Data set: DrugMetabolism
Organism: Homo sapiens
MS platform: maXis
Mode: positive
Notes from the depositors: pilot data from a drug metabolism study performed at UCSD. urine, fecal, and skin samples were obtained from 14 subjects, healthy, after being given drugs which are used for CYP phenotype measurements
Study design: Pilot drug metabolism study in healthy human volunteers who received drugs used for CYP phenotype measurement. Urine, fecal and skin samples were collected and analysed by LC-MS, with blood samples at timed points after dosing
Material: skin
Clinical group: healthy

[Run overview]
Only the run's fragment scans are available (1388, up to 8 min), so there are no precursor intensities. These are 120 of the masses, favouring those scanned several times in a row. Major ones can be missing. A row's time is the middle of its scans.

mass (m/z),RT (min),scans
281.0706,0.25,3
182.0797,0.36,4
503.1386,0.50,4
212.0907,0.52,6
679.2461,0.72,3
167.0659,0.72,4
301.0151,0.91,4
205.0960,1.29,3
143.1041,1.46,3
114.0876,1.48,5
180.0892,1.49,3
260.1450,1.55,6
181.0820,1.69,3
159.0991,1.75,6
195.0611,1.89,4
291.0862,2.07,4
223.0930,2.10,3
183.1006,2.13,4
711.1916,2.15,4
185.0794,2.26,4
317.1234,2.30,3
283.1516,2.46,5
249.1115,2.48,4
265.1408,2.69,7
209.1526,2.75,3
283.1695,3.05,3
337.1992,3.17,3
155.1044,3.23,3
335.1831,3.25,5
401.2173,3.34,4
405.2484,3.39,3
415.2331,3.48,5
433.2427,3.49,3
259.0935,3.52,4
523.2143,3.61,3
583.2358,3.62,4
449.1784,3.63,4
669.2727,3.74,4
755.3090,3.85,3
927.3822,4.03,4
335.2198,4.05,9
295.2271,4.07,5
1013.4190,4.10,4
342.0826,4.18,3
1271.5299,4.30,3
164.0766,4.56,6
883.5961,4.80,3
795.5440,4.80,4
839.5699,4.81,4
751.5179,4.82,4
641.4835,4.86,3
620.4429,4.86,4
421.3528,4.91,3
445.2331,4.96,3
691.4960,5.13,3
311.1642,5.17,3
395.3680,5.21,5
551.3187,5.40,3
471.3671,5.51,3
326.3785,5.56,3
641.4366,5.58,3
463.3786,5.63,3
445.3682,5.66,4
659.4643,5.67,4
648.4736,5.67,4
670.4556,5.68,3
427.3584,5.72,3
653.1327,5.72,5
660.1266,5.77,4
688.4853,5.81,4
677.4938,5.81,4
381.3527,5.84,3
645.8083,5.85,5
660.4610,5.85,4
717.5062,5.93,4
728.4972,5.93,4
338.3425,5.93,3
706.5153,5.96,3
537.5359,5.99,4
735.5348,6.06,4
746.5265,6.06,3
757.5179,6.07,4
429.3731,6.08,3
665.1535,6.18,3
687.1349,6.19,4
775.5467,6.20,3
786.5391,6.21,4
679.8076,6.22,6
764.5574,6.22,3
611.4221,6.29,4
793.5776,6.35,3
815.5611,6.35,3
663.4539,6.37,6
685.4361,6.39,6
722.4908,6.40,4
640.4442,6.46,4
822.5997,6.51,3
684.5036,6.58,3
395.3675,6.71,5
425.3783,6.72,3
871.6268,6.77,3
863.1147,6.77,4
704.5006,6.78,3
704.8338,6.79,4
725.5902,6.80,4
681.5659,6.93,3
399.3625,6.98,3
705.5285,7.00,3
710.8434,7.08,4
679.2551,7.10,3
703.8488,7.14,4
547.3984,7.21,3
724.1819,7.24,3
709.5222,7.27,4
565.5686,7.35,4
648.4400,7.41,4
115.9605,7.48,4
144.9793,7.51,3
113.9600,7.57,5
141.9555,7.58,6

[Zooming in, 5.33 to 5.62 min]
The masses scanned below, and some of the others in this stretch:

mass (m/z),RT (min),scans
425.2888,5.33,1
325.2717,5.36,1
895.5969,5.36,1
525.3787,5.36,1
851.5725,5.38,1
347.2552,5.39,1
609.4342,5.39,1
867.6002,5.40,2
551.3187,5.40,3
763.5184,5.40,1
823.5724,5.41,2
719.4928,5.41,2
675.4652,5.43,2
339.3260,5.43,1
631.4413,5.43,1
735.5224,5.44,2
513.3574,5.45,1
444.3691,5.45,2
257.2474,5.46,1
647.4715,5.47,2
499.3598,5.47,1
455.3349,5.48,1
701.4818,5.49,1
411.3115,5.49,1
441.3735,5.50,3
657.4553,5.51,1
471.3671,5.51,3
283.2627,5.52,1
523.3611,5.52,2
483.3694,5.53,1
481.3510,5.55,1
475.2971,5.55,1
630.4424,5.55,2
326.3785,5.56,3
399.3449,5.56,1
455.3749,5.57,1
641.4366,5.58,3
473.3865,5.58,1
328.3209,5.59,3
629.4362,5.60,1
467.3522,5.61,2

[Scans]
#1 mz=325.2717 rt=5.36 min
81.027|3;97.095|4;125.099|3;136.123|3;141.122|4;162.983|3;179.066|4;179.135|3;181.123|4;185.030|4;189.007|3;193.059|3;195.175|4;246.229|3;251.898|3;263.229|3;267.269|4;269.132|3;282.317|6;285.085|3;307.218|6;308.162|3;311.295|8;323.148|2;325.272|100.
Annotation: Best ion formula, uncertain: C20H37O3+. A better scan would help confirm this.

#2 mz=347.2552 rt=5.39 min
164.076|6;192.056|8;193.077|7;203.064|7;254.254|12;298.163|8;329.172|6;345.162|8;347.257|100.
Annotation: Best ion formula, uncertain: C20H36NaO3+. This ion alone may not settle the call.

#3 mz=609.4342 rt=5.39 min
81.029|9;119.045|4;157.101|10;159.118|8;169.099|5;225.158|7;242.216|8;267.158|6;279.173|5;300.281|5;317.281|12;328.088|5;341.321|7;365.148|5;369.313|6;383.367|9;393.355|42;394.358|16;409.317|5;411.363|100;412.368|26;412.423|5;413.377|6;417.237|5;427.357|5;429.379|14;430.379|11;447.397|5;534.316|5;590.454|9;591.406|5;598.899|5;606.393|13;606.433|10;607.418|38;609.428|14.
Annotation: Best ion formula, uncertain: C35H61O8+.

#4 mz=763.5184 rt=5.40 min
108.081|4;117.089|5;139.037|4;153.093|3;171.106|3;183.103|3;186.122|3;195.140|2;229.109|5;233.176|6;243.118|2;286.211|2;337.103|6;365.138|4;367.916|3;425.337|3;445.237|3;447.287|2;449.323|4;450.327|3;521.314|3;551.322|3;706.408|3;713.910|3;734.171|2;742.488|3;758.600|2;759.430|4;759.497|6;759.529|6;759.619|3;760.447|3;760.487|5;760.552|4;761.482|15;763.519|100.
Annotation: Best ion formula, uncertain: C42H77NaO8P+. This ion alone may not settle the call.

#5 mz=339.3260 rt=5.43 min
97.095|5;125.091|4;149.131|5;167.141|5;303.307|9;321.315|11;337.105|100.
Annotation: Composition C22H43O2+; not identified further. A better scan would help confirm this. Some main peaks are unassigned, so the spectrum may be mixed.

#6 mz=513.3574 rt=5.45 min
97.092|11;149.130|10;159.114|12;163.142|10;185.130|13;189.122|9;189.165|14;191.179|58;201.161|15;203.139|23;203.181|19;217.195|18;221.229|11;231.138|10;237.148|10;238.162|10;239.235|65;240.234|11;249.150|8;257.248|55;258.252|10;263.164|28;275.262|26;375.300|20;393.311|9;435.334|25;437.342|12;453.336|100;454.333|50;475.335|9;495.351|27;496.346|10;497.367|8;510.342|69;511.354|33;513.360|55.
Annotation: Losses from the precursor: C2H4O2 to 453.336. Low-mass fragments fit 163.142 C7H19N2O2+.

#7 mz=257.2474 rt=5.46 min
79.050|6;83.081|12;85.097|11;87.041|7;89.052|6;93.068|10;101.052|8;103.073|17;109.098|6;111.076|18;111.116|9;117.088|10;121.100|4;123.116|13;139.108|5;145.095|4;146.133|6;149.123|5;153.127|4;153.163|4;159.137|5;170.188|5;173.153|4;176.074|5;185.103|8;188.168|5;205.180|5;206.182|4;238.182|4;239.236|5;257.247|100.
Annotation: Composition C16H33O2+; not identified further.

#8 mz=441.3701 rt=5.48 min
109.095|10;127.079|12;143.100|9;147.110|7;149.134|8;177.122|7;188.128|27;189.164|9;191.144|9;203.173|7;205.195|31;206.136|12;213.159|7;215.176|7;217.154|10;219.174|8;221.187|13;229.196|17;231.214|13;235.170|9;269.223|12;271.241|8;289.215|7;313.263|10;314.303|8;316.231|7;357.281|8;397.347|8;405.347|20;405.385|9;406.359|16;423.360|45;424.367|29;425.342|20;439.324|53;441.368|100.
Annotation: Best ion formula, uncertain: C30H49O2+.

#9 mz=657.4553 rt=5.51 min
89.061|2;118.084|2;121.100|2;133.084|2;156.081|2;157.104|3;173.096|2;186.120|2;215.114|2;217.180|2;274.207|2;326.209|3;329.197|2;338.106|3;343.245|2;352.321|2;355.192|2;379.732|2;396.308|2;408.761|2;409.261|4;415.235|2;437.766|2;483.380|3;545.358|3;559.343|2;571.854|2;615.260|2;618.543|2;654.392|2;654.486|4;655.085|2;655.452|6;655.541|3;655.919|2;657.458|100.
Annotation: Low-mass fragments fit 118.084 C5H12NO2+.

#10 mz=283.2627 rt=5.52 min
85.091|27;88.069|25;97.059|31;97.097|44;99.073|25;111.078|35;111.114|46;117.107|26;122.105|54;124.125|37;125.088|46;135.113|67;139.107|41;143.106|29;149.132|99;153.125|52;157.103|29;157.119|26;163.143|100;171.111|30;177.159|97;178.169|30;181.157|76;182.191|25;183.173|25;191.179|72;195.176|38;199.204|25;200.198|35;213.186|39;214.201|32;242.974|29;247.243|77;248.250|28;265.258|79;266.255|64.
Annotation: Best ion formula, uncertain: C18H35O2+. Some main peaks are unassigned, so the spectrum may be mixed.

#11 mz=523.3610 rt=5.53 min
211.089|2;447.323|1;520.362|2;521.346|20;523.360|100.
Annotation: Best ion formula, uncertain: C28H52NaO7+. A better scan would help confirm this.

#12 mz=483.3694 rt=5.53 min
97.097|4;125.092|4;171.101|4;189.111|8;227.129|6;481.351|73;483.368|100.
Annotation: Formula candidates: C29H47N4O2+ 0.25.

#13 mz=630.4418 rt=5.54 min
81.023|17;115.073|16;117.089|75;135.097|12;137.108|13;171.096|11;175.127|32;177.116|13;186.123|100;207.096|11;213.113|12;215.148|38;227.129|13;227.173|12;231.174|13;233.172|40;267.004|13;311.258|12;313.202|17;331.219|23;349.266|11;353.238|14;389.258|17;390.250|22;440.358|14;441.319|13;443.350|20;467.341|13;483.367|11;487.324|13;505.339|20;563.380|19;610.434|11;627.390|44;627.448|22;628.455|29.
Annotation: Losses from the precursor: HF to 610.434. Low-mass fragments fit 137.108 C8H13N2+.

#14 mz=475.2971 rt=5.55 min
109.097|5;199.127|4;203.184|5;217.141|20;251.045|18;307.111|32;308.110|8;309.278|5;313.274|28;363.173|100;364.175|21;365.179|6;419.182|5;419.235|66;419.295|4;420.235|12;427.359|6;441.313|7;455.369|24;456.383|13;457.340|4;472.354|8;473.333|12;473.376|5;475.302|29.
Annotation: Best ion formula, uncertain: C28H44O4P+.
Chance of each structure for C28H43O4P [M+H]+:
- CC(C)(C)CC(C)(C)c1ccc(OP(=O)(O)Oc2ccc(C(C)(C)CC(C)(C)C)cc2)cc1, p=0.20
- not listed, p=0.80
Peak assignments:
- 363.173: C20H28O4P+
- 419.235: C24H36O4P+

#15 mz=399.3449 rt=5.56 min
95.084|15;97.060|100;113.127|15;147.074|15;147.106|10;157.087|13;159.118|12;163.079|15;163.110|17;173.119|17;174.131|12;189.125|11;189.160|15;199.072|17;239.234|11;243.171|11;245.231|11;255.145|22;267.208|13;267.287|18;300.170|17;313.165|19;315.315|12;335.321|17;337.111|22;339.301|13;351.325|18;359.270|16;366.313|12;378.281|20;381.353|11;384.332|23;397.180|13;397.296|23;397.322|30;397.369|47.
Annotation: Best ion formula, uncertain: C24H47O4+. A better scan would help confirm this.

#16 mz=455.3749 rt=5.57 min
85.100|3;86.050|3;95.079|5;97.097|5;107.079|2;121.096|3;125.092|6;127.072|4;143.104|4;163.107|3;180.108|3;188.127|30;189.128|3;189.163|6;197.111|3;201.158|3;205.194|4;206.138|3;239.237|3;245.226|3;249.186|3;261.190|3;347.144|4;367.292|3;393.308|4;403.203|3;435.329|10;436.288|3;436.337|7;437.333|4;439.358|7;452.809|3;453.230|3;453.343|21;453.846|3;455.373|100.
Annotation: Low-mass fragments fit 107.079 C3H11N2O2+, 85.100 C6H13+.

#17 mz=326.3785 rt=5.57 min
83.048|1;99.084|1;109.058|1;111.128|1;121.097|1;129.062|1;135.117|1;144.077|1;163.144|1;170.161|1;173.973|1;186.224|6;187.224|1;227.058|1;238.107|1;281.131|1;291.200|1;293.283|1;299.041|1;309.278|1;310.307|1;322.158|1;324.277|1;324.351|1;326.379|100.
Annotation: Best ion formula, uncertain: C22H48N+.

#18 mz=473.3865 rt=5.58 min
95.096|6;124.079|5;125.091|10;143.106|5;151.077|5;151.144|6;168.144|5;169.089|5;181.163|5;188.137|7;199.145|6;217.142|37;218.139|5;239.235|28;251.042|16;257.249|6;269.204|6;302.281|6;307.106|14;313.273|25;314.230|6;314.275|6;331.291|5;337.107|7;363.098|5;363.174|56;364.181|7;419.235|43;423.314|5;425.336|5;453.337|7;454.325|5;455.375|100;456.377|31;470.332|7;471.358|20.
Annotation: Composition C27H53O6+; not identified further. A better scan would help confirm this.

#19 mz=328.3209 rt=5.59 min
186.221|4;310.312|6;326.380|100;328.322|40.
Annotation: Best ion formula, uncertain: C20H42NO2+. Some main peaks are unassigned, so the spectrum may be mixed.

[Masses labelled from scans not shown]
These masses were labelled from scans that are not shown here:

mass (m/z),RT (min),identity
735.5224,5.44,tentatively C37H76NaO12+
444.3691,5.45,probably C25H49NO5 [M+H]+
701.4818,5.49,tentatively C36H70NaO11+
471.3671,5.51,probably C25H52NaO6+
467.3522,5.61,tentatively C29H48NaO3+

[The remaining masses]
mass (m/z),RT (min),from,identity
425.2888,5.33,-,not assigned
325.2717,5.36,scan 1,tentatively C20H37O3+
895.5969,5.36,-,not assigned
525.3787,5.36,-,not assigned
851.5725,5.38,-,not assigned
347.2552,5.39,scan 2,tentatively C20H36NaO3+
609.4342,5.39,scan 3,tentatively C35H61O8+
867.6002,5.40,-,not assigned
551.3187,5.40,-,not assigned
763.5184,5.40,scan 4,tentatively C42H77NaO8P+
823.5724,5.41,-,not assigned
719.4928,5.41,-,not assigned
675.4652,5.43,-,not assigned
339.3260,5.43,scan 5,probably C22H43O2+ (the spectrum may be mixed)
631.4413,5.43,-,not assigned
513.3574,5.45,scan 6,not assigned
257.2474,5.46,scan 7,probably C16H33O2+
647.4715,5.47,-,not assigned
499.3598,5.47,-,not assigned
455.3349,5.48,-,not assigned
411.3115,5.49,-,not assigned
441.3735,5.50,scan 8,tentatively C30H49O2+
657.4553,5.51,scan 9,not assigned
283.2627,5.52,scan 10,tentatively C18H35O2+ (the spectrum may be mixed)
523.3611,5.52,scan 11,tentatively C28H52NaO7+
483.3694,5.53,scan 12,not assigned
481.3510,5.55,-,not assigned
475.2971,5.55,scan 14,tentatively C28H44O4P+
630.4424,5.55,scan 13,not assigned
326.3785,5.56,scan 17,tentatively C22H48N+
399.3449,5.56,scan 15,tentatively C24H47O4+
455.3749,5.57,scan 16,not assigned
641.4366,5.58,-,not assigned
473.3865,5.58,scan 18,probably C27H53O6+
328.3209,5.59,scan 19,tentatively C20H42NO2+ (the spectrum may be mixed)
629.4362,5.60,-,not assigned